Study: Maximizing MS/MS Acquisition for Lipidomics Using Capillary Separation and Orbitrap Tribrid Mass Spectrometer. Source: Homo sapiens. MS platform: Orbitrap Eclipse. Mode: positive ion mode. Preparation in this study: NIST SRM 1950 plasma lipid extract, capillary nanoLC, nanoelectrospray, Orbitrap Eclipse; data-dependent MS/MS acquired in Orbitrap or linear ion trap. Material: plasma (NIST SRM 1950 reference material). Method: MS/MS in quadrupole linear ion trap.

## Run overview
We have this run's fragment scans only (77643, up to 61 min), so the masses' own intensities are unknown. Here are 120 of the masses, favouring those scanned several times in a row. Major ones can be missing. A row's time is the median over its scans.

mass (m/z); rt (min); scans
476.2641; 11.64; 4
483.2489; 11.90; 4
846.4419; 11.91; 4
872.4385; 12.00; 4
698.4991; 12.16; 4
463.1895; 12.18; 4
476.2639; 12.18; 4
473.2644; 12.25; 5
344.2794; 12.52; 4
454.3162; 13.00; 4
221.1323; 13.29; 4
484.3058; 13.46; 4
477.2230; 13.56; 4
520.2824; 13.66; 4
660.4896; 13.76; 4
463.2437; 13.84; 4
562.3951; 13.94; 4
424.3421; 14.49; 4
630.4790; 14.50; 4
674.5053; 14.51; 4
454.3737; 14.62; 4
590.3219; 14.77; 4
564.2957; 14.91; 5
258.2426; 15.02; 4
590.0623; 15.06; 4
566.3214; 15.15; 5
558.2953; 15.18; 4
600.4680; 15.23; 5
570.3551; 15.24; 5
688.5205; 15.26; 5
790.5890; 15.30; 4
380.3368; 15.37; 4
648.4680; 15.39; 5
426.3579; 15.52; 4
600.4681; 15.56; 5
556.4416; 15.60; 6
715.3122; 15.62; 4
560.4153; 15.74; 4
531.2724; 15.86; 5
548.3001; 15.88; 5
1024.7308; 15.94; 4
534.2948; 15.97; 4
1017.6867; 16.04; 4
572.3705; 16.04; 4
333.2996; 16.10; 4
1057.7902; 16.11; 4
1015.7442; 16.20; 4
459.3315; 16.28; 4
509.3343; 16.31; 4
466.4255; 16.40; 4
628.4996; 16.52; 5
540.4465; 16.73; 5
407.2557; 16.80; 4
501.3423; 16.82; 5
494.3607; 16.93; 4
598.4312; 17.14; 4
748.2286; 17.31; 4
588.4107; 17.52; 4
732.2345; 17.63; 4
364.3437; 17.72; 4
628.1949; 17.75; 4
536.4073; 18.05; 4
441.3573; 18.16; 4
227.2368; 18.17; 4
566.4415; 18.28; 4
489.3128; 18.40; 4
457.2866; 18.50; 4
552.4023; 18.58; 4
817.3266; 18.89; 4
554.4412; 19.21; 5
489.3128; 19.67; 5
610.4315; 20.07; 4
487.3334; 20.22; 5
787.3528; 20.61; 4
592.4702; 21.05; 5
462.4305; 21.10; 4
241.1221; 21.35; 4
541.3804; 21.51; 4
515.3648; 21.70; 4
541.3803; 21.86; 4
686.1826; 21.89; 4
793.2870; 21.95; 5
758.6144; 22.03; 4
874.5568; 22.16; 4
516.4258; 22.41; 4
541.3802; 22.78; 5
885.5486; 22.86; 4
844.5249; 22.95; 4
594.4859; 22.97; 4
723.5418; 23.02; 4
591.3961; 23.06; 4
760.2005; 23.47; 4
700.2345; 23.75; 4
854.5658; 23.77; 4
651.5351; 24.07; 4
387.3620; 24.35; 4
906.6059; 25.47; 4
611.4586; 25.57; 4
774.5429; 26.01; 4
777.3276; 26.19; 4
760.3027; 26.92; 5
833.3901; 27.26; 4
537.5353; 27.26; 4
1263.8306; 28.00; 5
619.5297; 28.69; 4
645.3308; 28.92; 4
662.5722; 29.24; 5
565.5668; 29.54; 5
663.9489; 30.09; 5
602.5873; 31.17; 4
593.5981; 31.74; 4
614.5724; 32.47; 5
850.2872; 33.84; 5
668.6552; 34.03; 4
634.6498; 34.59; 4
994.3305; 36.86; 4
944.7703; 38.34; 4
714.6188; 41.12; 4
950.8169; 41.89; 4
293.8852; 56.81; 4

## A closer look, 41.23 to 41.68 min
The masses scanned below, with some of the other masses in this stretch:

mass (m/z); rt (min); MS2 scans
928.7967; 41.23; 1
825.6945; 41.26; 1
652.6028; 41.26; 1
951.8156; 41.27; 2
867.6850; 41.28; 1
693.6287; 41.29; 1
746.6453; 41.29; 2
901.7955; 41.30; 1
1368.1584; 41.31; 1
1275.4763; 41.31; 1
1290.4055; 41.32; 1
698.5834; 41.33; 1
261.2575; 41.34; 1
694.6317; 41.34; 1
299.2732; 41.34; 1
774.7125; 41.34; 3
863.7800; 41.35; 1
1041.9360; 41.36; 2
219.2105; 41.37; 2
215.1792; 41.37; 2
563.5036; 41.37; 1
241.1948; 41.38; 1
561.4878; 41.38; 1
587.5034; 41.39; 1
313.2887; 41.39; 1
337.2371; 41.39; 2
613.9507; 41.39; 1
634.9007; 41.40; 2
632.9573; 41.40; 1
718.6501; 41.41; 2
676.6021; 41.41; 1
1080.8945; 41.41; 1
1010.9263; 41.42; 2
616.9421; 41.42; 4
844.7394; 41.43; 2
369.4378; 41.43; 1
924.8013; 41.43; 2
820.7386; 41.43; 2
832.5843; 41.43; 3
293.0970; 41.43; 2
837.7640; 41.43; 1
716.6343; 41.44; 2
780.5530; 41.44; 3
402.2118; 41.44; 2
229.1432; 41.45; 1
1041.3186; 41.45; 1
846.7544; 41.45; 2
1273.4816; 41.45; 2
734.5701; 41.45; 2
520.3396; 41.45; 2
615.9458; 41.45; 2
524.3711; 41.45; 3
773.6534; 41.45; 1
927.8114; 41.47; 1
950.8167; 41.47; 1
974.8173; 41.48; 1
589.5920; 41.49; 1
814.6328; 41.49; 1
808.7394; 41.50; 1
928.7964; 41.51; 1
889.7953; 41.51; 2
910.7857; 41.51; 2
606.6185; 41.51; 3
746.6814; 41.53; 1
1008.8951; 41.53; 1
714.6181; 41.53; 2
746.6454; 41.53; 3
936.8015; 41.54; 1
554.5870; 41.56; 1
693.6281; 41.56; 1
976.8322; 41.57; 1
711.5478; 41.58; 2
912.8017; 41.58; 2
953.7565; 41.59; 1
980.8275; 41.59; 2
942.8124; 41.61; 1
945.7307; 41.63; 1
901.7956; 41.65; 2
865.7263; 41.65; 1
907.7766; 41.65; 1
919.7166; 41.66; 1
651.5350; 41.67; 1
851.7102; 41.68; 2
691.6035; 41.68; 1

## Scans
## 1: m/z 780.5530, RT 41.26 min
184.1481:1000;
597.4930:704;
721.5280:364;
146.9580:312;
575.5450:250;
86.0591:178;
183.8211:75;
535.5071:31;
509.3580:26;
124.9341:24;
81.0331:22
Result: Best ion formula, uncertain: C44H79NO8P+. A better scan would help confirm this. Some main peaks are unassigned, so the spectrum may be mixed.

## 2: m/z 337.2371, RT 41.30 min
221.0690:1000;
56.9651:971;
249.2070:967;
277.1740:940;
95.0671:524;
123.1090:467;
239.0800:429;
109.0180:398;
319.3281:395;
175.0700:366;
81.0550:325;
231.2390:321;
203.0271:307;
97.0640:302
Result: Best ion formula, uncertain: C20H33O4+. Some main peaks are unassigned, so the spectrum may be mixed.

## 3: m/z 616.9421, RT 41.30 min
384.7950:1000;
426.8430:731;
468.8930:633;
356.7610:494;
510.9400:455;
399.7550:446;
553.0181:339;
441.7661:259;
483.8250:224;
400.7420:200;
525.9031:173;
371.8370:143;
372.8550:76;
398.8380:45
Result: Likely inorganic or metal-containing ion. Estimated probability 0.65.

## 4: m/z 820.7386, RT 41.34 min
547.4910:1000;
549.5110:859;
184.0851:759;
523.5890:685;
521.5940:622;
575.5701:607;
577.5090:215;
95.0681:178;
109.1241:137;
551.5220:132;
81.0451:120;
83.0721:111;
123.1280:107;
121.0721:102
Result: Best ion formula, uncertain: C51H98NO6+.

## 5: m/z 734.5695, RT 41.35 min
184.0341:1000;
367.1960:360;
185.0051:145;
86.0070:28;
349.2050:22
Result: Best ion formula, uncertain: C40H81NO8P+. A better scan would help confirm this.

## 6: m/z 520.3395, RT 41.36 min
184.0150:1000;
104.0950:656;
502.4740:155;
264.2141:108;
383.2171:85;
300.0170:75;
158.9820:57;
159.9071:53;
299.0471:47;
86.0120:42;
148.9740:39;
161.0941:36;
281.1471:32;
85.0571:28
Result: Tentatively the lipid LPC 18:2 (C26H50NO7P, [M+H]+). A better scan would help confirm this. Estimated probability 0.65.
Peak formulas, by exact mass: 383.2171 C17H36O7P+ | 184.0150 C7H7NO3P+

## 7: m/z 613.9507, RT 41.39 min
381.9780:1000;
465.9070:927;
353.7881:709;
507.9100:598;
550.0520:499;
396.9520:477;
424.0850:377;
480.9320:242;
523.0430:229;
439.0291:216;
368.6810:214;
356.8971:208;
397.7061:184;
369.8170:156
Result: Likely inorganic or metal-containing ion. Estimated probability 0.65.

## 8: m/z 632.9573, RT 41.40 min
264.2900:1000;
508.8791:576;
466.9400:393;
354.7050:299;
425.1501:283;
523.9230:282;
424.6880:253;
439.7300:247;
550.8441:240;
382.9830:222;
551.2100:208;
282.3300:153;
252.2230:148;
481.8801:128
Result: Likely inorganic or metal-containing ion. Estimated probability 0.65.

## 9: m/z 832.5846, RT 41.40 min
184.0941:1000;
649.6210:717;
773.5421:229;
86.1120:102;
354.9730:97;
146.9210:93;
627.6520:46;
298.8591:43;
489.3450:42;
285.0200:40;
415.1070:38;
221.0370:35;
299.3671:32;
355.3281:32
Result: Best ion formula, uncertain: C48H83NO8P+.

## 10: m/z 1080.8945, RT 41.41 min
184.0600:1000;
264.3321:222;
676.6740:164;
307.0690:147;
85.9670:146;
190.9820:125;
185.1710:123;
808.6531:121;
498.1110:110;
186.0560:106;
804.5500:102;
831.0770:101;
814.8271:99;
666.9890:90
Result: Best ion formula, uncertain: C71H118NO6+. Estimated probability 0.74. Class: Glycerolipids.
Peak formulas, by exact mass: 808.6531 C52H88O6+• | 676.6740 C48H86N+ | 184.0600 C8H10NO4+

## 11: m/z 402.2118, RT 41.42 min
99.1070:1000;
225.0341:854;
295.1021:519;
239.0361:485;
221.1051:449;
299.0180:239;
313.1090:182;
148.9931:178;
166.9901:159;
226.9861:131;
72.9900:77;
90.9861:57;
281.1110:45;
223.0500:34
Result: Likely siloxane background ion. A better scan would help confirm this. Estimated probability 0.93.

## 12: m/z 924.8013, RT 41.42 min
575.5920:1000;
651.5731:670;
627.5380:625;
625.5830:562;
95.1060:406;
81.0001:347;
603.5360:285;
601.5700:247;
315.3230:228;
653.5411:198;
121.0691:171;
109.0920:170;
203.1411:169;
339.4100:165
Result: The ion is C59H106NO6+.

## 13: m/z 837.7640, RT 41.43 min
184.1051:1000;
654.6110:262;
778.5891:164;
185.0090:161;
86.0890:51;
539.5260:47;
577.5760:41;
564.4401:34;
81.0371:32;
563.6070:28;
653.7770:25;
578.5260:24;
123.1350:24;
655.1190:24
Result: Best ion formula, uncertain: C51H101N2O6+. This ion alone may not settle the call. Some main peaks are unassigned, so the spectrum may be mixed.

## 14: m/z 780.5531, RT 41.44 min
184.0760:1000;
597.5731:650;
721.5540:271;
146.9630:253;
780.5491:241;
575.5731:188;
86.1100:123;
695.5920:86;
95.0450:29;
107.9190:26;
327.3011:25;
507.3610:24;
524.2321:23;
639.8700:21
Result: Probably PC 36:5, C44H78NO8P, as [M+H]+.

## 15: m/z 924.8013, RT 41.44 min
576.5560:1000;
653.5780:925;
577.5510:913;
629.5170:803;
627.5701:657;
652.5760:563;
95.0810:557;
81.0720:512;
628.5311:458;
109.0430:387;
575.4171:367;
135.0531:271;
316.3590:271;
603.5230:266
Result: Best ion formula, uncertain: C59H106NO6+.

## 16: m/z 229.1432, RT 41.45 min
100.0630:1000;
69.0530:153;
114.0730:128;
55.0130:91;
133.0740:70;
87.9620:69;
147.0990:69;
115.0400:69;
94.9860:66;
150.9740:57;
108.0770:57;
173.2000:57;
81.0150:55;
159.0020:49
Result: Best ion formula, uncertain: C12H21O4+. This ion alone may not settle the call. Some main peaks are unassigned, so the spectrum may be mixed.

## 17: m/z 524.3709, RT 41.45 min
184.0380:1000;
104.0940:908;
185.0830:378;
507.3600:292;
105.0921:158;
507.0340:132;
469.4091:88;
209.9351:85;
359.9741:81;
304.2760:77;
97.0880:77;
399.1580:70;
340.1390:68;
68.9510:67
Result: Best ion formula, uncertain: C26H55NO7P+.

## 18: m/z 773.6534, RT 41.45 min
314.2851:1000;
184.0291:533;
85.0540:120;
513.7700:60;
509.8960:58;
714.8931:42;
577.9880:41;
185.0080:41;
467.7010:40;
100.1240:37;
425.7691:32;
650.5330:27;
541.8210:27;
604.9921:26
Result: Best ion formula, uncertain: C44H90N2O6P+.

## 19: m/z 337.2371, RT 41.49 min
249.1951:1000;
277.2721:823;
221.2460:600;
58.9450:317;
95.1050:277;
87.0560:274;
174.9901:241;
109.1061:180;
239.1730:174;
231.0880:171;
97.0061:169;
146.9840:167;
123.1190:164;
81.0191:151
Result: Best ion formula, uncertain: C20H33O4+. Some main peaks are unassigned, so the spectrum may be mixed.

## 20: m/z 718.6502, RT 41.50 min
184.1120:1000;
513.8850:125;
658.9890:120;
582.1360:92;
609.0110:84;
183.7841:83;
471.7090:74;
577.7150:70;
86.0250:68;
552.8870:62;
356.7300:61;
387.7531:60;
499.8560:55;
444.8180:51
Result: Best ion formula, uncertain: C49H84NO2+. Estimated probability 0.57.
Peak formulas, by exact mass: 184.1120 C13H14N+

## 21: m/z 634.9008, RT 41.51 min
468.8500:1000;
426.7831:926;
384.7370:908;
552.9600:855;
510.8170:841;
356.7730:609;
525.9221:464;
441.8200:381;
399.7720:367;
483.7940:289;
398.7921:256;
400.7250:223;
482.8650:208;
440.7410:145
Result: Likely inorganic or metal-containing ion. Estimated probability 0.65.

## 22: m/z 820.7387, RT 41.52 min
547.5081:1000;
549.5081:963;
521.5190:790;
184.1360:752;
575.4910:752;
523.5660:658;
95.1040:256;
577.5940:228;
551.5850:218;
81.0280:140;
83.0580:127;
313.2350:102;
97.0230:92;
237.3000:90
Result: Best ion formula, uncertain: C51H98NO6+. Estimated probability 0.82.
Peak formulas, by exact mass: 575.4910 C36H65NO4+• | 547.5081 C36H67O3+

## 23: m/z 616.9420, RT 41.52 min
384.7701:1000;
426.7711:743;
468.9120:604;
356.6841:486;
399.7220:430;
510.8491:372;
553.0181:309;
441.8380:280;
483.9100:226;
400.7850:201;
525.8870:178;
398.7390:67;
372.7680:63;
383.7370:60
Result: Likely inorganic or metal-containing ion. Estimated probability 0.65.

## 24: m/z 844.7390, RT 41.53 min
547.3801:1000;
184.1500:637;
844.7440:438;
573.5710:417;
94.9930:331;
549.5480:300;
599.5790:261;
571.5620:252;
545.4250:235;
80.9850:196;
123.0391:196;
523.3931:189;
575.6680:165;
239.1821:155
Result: Best ion formula, uncertain: C53H98NO6+. Some main peaks are unassigned, so the spectrum may be mixed.

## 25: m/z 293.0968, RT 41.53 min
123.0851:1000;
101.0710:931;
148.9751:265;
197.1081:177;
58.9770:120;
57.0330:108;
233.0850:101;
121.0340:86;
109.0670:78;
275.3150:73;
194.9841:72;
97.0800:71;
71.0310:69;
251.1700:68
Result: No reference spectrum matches. No formula scored well.

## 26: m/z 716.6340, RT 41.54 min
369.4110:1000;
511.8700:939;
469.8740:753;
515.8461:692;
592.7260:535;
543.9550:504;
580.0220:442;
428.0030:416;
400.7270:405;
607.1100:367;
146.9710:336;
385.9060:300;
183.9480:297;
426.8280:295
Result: The ion is C49H82NO2+. A better scan would help confirm this. Some main peaks are unassigned, so the spectrum may be mixed.

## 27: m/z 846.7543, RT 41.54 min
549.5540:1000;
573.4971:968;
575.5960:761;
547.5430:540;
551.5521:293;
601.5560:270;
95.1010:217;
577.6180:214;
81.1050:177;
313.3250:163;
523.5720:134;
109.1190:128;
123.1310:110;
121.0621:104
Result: Best ion formula, uncertain: C53H100NO6+.

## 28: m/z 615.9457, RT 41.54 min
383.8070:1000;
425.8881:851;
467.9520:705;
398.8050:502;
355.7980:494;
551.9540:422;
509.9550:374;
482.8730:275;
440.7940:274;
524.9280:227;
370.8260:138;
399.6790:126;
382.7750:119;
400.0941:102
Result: Likely inorganic or metal-containing ion. Estimated probability 0.65.

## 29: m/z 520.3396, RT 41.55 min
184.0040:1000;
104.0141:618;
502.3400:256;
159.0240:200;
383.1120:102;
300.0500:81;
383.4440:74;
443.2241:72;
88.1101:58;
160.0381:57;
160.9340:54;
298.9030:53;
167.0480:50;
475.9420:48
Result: Best ion formula, uncertain: C26H51NO7P+. A better scan would help confirm this.

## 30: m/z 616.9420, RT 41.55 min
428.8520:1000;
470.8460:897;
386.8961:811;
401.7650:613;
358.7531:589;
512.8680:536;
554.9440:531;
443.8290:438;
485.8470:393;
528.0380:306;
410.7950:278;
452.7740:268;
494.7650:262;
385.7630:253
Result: Likely inorganic or metal-containing ion. Estimated probability 0.65.

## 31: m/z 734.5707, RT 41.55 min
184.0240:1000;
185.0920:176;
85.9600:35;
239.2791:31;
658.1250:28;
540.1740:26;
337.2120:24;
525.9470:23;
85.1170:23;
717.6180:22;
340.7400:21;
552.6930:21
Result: Best ion formula, uncertain: C40H81NO8P+. Estimated probability 0.85. Class: Glycerophospholipids.
Peak formulas, by exact mass: 184.0240 C7H6NO5+

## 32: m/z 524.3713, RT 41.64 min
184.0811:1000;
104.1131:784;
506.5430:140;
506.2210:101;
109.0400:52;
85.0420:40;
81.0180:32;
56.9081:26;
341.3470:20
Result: Best ion formula, uncertain: C26H55NO7P+.

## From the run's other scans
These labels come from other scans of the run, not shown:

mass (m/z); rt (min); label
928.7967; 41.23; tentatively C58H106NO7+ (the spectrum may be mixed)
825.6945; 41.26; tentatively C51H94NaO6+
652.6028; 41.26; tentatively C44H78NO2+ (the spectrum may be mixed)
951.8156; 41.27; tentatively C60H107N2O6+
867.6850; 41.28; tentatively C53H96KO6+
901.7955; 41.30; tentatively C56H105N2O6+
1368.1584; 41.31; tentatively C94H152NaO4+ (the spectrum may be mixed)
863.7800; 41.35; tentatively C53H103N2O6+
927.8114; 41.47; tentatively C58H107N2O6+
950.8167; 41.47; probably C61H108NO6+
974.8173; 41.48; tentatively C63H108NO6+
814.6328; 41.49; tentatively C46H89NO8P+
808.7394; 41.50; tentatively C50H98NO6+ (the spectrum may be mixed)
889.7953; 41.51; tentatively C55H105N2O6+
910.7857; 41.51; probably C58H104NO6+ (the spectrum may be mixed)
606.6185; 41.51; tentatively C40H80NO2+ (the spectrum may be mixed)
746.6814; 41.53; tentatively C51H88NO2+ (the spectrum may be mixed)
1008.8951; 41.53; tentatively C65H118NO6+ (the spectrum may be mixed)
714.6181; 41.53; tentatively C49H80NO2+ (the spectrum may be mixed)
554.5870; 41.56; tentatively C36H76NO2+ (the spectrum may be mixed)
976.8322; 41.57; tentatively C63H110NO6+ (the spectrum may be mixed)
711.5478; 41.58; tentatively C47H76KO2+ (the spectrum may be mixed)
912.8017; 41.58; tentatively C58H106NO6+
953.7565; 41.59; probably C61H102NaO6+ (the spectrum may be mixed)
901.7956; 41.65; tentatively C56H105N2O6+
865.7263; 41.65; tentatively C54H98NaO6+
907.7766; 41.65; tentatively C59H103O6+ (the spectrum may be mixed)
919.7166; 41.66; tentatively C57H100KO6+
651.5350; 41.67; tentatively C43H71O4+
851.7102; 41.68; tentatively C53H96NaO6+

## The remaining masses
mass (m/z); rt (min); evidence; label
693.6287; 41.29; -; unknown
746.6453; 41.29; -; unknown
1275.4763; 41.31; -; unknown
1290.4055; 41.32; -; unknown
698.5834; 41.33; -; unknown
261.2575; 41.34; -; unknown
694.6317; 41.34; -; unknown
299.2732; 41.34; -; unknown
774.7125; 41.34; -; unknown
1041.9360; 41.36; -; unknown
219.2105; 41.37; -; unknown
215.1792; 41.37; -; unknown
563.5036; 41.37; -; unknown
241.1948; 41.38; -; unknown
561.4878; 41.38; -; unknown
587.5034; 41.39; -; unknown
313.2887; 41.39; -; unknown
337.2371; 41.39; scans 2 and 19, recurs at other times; tentatively C20H33O4+ (the spectrum may be mixed) (perhaps background, or a peak's tail)
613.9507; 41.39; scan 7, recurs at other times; probably an inorganic or metal-containing ion (perhaps background, or a peak's tail)
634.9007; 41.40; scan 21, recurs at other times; probably an inorganic or metal-containing ion (perhaps background, or a peak's tail)
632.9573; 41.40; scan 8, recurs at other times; probably an inorganic or metal-containing ion (perhaps background, or a peak's tail)
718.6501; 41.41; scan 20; tentatively C49H84NO2+
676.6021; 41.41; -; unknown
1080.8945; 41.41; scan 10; tentatively C71H118NO6+
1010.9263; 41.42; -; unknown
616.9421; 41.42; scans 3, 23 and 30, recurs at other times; probably an inorganic or metal-containing ion (perhaps background, or a peak's tail)
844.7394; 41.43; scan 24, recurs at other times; tentatively C53H98NO6+ (the spectrum may be mixed) (perhaps background, or a peak's tail)
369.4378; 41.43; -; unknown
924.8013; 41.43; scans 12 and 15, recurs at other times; probably C59H106NO6+ (perhaps background, or a peak's tail)
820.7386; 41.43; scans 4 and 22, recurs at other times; tentatively C51H98NO6+ (perhaps background, or a peak's tail)
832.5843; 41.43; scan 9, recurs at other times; tentatively C48H83NO8P+ (perhaps background, or a peak's tail)
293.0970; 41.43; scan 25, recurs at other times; unknown (perhaps background, or a peak's tail)
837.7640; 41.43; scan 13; tentatively C51H101N2O6+ (the spectrum may be mixed)
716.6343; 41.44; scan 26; probably C49H82NO2+ (the spectrum may be mixed)
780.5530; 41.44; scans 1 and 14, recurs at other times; likely PC 36:5, C44H78NO8P [M+H]+ (perhaps background, or a peak's tail)
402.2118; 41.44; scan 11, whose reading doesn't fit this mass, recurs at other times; unknown (perhaps background, or a peak's tail)
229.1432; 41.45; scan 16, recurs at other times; tentatively C12H21O4+ (the spectrum may be mixed) (perhaps background, or a peak's tail)
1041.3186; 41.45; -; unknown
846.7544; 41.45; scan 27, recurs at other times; tentatively C53H100NO6+ (perhaps background, or a peak's tail)
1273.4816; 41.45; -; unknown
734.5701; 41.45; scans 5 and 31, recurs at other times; tentatively C40H81NO8P+ (perhaps background, or a peak's tail)
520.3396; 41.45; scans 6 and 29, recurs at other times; tentatively LPC 18:2, C26H50NO7P [M+H]+ (perhaps background, or a peak's tail)
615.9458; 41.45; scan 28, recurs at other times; probably an inorganic or metal-containing ion (perhaps background, or a peak's tail)
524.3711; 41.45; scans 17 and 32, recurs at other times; tentatively C26H55NO7P+ (perhaps background, or a peak's tail)
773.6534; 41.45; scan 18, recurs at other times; tentatively C44H90N2O6P+ (perhaps background, or a peak's tail)
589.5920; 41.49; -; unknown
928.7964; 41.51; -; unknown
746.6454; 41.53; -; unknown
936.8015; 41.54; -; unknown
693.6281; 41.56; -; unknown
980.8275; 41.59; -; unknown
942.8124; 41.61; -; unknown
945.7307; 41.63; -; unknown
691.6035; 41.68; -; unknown